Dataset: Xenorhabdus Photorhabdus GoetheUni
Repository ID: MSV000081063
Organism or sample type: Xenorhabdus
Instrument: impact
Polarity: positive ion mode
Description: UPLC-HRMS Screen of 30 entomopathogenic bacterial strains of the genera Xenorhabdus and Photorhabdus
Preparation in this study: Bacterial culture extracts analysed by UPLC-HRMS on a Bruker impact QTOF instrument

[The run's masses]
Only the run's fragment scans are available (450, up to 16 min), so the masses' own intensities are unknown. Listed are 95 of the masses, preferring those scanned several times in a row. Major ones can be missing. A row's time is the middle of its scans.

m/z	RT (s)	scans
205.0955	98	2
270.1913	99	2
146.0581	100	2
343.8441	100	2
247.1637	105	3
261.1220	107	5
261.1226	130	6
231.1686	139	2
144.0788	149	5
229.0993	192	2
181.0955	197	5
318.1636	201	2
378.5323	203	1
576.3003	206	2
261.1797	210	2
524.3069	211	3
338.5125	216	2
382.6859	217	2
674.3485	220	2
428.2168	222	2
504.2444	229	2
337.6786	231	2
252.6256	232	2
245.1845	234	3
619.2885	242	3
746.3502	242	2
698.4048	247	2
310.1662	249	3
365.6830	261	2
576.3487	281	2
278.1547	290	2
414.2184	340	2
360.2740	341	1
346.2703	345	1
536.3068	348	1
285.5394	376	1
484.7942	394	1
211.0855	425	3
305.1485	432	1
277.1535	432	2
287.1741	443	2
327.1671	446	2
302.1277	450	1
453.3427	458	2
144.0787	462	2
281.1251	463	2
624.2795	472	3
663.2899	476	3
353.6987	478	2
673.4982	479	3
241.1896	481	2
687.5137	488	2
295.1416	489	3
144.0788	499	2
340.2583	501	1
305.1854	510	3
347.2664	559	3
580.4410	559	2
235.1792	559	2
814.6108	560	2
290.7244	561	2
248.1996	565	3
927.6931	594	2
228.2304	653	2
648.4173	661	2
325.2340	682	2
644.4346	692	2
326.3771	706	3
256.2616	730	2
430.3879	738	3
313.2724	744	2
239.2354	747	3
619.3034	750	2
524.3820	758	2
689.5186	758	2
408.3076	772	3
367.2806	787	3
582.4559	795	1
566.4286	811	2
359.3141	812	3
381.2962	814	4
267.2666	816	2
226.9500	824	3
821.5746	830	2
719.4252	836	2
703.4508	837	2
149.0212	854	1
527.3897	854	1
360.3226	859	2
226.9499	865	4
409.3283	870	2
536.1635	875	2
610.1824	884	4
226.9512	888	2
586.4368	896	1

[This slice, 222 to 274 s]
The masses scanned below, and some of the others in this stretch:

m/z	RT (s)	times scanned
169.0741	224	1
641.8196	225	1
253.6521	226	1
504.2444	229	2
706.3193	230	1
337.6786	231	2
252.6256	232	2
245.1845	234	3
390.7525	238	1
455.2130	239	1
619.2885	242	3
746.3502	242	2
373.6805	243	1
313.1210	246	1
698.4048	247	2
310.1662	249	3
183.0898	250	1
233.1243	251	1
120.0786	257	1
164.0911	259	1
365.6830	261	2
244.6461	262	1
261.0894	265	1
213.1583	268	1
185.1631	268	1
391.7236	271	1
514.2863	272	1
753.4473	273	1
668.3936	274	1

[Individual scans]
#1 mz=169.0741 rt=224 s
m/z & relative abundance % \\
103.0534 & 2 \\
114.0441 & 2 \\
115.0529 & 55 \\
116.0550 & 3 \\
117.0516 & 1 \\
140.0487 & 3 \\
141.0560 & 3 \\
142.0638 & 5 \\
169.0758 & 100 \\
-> [M+H]+ of C11H8N2; best candidate, uncertain: Norharman, c1ccc2c(c1)[nH]c1cnccc12.
Structure candidates for C11H8N2 [M+H]+, most likely first:
- Norharman, c1ccc2c(c1)[nH]c1cnccc12 (59%)
- 5-Carboline, c1ccc2c(c1)[nH]c1ccncc12 (5%)
- something else (36%)
Fragment ions:
- 115.0529 = C9H7+ (loss of C2H2N2)
- 140.0487 = C10H6N+ (loss of CH3N)
- 142.0638 = C10H8N+ (loss of HCN)
- 169.0758 = C11H9N2+ (precursor)

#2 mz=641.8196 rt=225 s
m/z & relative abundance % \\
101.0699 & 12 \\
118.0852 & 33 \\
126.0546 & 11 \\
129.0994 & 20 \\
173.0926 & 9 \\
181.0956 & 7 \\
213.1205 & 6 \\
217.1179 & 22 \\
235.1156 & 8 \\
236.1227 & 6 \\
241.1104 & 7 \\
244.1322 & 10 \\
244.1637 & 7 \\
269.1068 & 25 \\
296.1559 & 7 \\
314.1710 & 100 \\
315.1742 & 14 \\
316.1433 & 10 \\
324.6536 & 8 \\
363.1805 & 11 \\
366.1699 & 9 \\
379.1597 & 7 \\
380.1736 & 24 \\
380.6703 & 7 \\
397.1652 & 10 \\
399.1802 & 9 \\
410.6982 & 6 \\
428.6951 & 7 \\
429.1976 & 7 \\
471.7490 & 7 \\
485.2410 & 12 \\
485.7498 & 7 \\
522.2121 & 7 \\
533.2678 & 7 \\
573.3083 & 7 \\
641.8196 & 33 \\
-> Small ions: 118.0852 C5H12NO2+, 101.0699 C4H9N2O+. No confident formula. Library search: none.

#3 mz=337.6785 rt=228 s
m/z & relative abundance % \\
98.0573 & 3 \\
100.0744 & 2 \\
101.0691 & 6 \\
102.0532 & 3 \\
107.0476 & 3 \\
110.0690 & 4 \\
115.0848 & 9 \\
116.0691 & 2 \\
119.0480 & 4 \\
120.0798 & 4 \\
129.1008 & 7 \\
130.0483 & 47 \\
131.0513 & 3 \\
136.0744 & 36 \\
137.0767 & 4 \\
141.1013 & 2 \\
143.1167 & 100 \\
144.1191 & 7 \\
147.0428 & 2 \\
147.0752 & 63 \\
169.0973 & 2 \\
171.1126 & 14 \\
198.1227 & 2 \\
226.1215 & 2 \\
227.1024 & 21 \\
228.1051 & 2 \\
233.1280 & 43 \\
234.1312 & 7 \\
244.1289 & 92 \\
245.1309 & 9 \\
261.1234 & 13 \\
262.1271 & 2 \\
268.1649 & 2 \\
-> Small ions: 115.0848 C5H11N2O+, 101.0691 C4H9N2O+. No confident formula. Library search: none.

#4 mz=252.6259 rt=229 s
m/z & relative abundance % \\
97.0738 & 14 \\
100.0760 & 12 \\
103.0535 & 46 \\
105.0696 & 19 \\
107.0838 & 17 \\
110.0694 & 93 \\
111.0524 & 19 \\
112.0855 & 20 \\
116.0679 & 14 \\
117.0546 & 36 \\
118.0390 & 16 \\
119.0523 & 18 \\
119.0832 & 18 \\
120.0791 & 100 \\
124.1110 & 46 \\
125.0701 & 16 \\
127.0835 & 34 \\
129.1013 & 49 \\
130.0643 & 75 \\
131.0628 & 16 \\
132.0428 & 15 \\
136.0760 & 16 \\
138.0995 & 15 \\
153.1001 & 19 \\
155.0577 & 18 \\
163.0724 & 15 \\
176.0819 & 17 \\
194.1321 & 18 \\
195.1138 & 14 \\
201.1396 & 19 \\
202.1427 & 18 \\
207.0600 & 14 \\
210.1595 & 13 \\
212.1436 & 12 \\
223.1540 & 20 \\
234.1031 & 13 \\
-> No confident formula. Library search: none.

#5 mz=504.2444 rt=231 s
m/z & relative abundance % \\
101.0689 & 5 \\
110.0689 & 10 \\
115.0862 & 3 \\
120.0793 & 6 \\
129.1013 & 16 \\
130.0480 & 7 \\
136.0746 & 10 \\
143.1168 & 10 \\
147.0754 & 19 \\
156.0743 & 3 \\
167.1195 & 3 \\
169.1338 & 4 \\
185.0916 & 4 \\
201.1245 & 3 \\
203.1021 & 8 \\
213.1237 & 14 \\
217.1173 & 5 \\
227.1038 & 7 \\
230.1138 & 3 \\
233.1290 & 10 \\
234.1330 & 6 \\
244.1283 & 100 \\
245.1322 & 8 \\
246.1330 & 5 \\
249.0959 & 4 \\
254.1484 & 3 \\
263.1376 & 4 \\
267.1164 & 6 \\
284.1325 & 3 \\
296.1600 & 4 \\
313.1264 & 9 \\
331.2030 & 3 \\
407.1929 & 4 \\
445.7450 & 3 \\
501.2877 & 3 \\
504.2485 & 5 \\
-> Ion C24H34N5O7+, likely [M+H]+ of C24H33N5O7; structure open. This scan alone may not settle the call.
Structure candidates for C24H33N5O7 [M+H]+, most likely first:
- NC(=O)CCC(NC(=O)C1CCCN1C(=O)C(Cc1ccc(O)cc1)NC(=O)C1CCCN1)C(=O)O (in silico) (19%)
- something else (81%)
Fragment ions:
- 101.0689 = C4H9N2O+
- 110.0689 = C5H8N3+
- 120.0793 = C8H10N+
- 129.1013 = C6H13N2O+
- 130.0480 = C5H8NO3+
- 136.0746 = C8H10NO+
- 143.1168 = C7H15N2O+
- 147.0754 = C5H11N2O3+
- 169.1338 = C9H17N2O+
- 203.1021 = C8H15N2O4+
- 217.1173 = C9H17N2O4+
- 227.1038 = C15H15O2+
- 233.1290 = C18H17+

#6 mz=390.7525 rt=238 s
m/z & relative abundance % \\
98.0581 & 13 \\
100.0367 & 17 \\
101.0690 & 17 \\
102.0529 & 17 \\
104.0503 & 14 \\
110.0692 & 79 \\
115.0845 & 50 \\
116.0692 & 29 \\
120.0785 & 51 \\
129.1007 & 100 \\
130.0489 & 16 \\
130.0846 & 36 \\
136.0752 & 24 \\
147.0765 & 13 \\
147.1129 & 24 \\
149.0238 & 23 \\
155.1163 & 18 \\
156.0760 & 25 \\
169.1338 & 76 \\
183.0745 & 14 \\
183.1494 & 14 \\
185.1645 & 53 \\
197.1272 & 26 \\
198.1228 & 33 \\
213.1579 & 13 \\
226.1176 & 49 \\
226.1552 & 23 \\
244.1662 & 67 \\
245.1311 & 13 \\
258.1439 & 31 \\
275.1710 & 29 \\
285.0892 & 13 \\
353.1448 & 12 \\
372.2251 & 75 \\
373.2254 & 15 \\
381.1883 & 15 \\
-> Small ions: 169.1338 C9H17N2O+, 116.0692 C5H10NO2+, 115.0845 C5H11N2O+, 102.0529 C4H8NO2+, 101.0690 C4H9N2O+. No confident formula. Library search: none.

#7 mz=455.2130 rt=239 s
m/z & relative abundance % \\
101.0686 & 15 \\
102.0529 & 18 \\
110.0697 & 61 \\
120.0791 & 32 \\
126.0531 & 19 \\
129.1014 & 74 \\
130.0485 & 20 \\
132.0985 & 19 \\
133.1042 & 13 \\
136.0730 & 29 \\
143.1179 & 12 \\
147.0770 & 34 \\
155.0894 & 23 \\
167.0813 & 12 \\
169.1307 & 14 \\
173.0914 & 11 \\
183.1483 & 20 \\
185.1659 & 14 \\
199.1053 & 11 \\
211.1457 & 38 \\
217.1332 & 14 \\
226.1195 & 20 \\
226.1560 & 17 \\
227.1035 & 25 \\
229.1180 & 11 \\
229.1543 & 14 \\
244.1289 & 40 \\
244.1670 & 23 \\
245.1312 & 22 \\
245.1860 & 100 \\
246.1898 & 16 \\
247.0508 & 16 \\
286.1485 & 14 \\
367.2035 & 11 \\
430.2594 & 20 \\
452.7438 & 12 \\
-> Ion C20H31N4O8+, likely [M+H-H2O]+ of C20H32N4O9; structure open. This scan alone may not settle the call.
Structure candidates for C20H32N4O9 [M+H-H2O]+, most likely first:
- CC(C)C(NC(=O)C(CCC(=O)O)NC(=O)C1CCCN1C(=O)C(N)CCC(=O)O)C(=O)O (in silico) (11%)
- something else (89%)
Fragment ions:
- 101.0686 = C4H9N2O+
- 102.0529 = C4H8NO2+
- 110.0697 = C5H8N3+
- 120.0791 = C8H10N+
- 126.0531 = C6H8NO2+
- 129.1014 = C6H13N2O+
- 130.0485 = C5H8NO3+
- 143.1179 = C7H15N2O+
- 155.0894 = C6H11N4O+
- 167.0813 = C8H11N2O2+
- 169.1307 = C9H17N2O+
- 173.0914 = C7H13N2O3+
- 183.1483 = C10H19N2O+
- 199.1053 = C9H15N2O3+
- 211.1457 = C16H19+
- 217.1332 = C13H17N2O+
- 226.1195 = C15H16NO+
- 226.1560 = C16H20N+
- 227.1035 = C15H15O2+
- 244.1670 = C16H22NO+
- 286.1485 = C10H24NO8+

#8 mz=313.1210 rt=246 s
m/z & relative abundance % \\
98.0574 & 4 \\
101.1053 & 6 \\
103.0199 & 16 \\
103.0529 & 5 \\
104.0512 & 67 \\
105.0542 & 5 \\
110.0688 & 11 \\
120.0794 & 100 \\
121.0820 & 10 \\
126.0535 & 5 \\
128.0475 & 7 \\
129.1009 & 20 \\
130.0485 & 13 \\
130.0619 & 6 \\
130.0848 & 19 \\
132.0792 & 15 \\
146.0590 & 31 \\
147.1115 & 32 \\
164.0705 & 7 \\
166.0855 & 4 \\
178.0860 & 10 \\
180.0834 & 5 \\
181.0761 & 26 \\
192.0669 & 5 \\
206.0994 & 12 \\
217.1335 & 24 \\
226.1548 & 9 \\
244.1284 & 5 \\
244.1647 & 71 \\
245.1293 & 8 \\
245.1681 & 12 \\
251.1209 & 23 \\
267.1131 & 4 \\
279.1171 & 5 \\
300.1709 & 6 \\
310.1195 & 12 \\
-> Tentative composition C14H21N2O4S+. The call may need more than this one scan.
Structure candidates for C14H20N2O4S [M+H]+, most likely first:
- Methionyl-tyrosine, CSCCC(N)C(=O)NC(Cc1ccc(O)cc1)C(=O)O (39%)
- something else (61%)
Fragment ions:
- 101.1053 = C5H13N2+
- 103.0199 = C4H7OS+
- 103.0529 = C8H7+
- 104.0512 = C4H10NS+
- 120.0794 = C8H10N+
- 126.0535 = C6H8NO2+
- 128.0475 = C9H6N+
- 129.1009 = C6H13N2O+
- 130.0485 = C5H8NO3+
- 130.0848 = C6H12NO2+
- 132.0792 = C9H10N+
- 146.0590 = C9H8NO+
- 147.1115 = C6H15N2O2+
- 164.0705 = C9H10NO2+
- 166.0855 = C9H12NO2+
- 180.0834 = C10H14NS+
- 181.0761 = C9H13N2S+
- 192.0669 = C7H14NO3S+
- 206.0994 = C12H16NS+
- 251.1209 = C13H19N2OS+ (loss of CH2O3)

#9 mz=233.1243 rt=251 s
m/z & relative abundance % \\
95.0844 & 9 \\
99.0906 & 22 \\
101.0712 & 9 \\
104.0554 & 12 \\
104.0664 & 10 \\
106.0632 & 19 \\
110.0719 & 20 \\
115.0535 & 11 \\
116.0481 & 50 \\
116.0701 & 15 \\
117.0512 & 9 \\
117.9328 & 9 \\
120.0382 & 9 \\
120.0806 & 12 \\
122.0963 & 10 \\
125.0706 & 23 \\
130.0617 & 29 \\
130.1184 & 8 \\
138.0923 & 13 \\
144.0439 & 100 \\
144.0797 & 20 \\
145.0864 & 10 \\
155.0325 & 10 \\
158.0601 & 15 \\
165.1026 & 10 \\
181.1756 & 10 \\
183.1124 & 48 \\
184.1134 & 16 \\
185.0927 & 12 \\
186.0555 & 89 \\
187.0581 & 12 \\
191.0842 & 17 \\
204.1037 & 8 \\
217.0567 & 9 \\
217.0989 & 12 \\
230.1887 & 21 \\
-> Small ions: 122.0963 C8H12N+, 116.0701 C5H10NO2+, 101.0712 C4H9N2O+, 99.0906 C5H11N2+. No confident formula. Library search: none.

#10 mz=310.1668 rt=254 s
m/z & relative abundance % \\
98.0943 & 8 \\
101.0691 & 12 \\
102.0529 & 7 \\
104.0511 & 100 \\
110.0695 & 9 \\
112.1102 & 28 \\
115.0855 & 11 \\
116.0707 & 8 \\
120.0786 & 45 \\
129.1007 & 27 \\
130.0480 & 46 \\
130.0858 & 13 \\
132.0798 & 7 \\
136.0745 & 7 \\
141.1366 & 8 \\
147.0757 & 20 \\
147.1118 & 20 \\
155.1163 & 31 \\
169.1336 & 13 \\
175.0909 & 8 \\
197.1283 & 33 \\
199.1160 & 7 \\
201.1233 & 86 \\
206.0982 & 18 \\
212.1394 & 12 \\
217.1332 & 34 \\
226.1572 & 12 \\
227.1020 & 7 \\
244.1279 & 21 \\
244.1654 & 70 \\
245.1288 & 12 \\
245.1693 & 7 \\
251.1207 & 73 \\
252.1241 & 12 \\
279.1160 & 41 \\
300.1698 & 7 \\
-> Small ions: 169.1336 C9H17N2O+, 141.1366 C8H17N2+, 116.0707 C5H10NO2+, 115.0855 C5H11N2O+, 112.1102 C7H14N+, 102.0529 C4H8NO2+, 101.0691 C4H9N2O+, 98.0943 C6H12N+. No confident formula. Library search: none.

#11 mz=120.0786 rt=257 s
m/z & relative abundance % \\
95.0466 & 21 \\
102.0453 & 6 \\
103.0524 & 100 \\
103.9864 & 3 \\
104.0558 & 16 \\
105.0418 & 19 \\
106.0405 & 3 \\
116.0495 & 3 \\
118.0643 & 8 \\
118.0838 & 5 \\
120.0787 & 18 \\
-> Mass differences fit NH3 to 103.0524. No confident formula. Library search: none.

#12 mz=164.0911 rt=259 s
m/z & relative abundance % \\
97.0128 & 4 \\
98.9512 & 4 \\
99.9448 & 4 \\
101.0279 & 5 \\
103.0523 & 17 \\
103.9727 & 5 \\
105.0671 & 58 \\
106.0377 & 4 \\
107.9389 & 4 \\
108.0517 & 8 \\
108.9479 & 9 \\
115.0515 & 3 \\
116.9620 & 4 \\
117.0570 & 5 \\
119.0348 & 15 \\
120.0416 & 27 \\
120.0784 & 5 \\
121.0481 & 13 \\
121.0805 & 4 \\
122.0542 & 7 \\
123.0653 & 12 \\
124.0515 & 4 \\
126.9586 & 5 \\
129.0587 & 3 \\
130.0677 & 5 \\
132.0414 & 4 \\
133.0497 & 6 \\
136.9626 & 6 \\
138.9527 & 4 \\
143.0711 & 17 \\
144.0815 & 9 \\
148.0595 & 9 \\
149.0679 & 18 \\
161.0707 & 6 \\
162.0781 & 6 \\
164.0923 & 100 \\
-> Tentative composition C7H10N5+.

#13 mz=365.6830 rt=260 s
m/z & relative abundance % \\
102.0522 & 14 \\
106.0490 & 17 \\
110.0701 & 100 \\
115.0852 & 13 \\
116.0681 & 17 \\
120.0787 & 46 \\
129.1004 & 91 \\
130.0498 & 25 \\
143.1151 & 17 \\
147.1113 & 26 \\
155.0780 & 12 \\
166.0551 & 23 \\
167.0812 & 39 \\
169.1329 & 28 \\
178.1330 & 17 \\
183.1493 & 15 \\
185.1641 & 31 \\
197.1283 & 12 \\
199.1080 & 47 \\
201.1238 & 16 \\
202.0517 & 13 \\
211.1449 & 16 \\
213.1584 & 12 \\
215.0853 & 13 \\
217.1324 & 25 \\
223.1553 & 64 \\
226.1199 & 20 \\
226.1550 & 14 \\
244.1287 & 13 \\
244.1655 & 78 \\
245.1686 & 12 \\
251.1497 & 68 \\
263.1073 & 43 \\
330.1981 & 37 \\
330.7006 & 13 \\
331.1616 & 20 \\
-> Small ions: 116.0681 C5H10NO2+, 115.0852 C5H11N2O+, 102.0522 C4H8NO2+. No confident formula. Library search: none.

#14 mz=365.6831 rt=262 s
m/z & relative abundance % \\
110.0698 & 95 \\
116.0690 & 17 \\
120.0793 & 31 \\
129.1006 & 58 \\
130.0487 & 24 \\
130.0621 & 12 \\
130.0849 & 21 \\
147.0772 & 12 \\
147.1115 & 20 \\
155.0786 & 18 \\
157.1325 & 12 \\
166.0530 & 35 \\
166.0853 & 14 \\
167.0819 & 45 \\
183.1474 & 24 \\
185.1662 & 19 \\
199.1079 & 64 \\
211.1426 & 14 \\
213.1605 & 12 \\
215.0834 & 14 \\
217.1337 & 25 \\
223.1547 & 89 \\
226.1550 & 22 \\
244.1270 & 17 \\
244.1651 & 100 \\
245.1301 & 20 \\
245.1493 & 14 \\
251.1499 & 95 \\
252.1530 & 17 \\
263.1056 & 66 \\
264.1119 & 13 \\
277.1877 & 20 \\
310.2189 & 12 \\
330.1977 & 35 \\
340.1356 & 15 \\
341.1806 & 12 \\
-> Small ions: 116.0690 C5H10NO2+. No confident formula. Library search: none.

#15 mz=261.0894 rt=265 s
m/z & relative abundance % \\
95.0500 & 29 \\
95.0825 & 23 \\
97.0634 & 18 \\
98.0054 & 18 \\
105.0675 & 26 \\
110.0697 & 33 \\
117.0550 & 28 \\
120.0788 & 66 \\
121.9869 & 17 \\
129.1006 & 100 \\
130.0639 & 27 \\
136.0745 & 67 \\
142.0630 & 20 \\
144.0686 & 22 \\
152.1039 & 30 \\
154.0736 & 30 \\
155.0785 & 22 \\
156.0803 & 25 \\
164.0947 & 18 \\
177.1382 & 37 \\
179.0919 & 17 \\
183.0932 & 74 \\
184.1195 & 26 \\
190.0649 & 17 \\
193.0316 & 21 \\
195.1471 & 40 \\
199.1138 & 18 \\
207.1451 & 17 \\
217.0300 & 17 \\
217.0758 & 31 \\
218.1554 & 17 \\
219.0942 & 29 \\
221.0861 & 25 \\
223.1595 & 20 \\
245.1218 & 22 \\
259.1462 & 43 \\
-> Small ions: 95.0500 C6H7O+. Ranked ion formulas (unconfirmed): C10H17N2O4S+, score 0.17. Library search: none.

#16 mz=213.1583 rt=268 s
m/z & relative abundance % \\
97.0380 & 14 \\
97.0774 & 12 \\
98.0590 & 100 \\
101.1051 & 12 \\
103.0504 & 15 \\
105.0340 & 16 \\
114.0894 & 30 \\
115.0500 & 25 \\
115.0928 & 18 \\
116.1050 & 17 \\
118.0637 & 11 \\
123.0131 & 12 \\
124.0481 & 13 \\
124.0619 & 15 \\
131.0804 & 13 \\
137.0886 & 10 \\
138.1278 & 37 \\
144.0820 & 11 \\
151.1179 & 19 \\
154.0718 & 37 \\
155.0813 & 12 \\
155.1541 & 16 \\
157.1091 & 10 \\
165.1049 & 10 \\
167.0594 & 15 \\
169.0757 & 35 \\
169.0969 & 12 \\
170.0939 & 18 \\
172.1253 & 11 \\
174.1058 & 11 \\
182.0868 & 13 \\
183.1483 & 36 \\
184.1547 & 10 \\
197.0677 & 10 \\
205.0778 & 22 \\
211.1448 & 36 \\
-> Tentative composition C11H21N2O2+. This scan alone may not settle the call.
Fragment ions:
- 97.0380 = C4H5N2O+
- 98.0590 = C5H8NO+
- 101.1051 = C5H13N2+
- 103.0504 = C3H7N2O2+
- 105.0340 = C7H5O+
- 114.0894 = C6H12NO+ (loss of C5H9NO)
- 115.0500 = C4H7N2O2+ (loss of C7H14)
- 116.1050 = C6H14NO+ (loss of C5H7NO)
- 118.0637 = C8H8N+
- 131.0804 = C5H11N2O2+ (loss of C6H10)
- 138.1278 = C9H16N+ (loss of C2H5NO2)
- 155.0813 = C7H11N2O2+ (loss of C4H10)
- 155.1541 = C9H19N2+ (loss of C2H2O2)
- 169.0969 = C8H13N2O2+ (loss of C3H8)
- 183.1483 = C10H19N2O+ (loss of CH2O)

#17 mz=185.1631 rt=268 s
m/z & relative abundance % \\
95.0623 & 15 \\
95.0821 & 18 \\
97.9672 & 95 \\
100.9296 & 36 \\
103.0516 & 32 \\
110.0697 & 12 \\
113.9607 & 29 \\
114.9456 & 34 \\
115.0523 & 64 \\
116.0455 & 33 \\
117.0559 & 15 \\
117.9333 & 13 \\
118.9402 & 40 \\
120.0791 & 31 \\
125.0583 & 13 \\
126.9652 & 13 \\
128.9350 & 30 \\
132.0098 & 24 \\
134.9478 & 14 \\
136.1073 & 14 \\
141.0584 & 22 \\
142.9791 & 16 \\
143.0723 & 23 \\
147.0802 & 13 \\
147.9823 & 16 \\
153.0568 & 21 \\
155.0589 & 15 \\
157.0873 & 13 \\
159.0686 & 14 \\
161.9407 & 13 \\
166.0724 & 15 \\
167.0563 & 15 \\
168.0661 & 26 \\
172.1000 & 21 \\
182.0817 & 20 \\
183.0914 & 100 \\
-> Tentative composition C10H21N2O+. This scan alone may not settle the call. Much of the strong signal is not assigned to this ion.

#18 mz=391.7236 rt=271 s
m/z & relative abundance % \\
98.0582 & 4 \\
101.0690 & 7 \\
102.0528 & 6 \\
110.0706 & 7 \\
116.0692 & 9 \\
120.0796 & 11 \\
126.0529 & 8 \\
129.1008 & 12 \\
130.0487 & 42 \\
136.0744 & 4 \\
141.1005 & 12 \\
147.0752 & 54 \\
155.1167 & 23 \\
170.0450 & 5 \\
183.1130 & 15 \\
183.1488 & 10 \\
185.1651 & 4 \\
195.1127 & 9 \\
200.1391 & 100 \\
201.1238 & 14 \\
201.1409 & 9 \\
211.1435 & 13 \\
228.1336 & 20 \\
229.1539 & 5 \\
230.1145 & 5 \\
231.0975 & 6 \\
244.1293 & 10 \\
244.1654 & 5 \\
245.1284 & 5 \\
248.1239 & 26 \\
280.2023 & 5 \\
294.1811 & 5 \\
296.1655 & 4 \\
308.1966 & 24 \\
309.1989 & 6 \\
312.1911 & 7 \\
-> Small ions: 116.0692 C5H10NO2+, 102.0528 C4H8NO2+, 101.0690 C4H9N2O+. No confident formula. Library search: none.

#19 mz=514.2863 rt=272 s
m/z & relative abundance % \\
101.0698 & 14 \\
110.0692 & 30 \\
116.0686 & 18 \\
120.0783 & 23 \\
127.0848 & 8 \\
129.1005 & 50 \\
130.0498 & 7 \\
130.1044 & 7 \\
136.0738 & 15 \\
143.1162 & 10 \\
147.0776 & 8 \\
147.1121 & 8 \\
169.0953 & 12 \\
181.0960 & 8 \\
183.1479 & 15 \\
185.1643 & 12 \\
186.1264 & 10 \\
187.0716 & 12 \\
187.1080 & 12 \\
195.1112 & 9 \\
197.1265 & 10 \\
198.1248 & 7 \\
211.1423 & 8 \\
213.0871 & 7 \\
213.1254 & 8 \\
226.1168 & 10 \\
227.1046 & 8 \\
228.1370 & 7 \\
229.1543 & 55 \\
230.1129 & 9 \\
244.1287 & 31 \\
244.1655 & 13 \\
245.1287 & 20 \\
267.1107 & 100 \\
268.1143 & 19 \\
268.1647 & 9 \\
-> Small ions: 116.0686 C5H10NO2+, 101.0698 C4H9N2O+. No confident formula. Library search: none.

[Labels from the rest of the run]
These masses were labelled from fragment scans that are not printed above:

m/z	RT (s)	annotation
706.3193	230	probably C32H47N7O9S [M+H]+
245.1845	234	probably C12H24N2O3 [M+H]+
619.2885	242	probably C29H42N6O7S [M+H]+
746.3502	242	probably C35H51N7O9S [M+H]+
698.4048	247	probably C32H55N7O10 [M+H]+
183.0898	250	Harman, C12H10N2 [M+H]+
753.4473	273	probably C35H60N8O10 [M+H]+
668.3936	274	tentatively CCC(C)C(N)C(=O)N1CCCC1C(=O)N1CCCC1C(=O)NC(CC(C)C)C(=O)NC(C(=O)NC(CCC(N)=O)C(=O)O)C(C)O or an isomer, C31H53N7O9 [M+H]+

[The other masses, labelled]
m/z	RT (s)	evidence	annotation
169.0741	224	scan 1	tentatively Norharman, C11H8N2 [M+H]+
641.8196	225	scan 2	unknown
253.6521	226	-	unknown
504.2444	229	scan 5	probably C24H33N5O7 [M+H]+
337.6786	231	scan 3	unknown
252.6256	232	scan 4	unknown
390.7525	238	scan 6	unknown
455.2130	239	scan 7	probably C20H32N4O9 [M+H-H2O]+
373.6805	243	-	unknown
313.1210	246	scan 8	tentatively C14H21N2O4S+
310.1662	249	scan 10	unknown
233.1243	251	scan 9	unknown
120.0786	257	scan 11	unknown
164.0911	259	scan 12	tentatively C7H10N5+
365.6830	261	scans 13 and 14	unknown
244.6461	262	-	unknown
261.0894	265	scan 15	unknown
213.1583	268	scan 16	tentatively C11H21N2O2+
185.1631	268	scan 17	tentatively C10H21N2O+ (the spectrum may be mixed)
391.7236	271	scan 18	unknown
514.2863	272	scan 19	unknown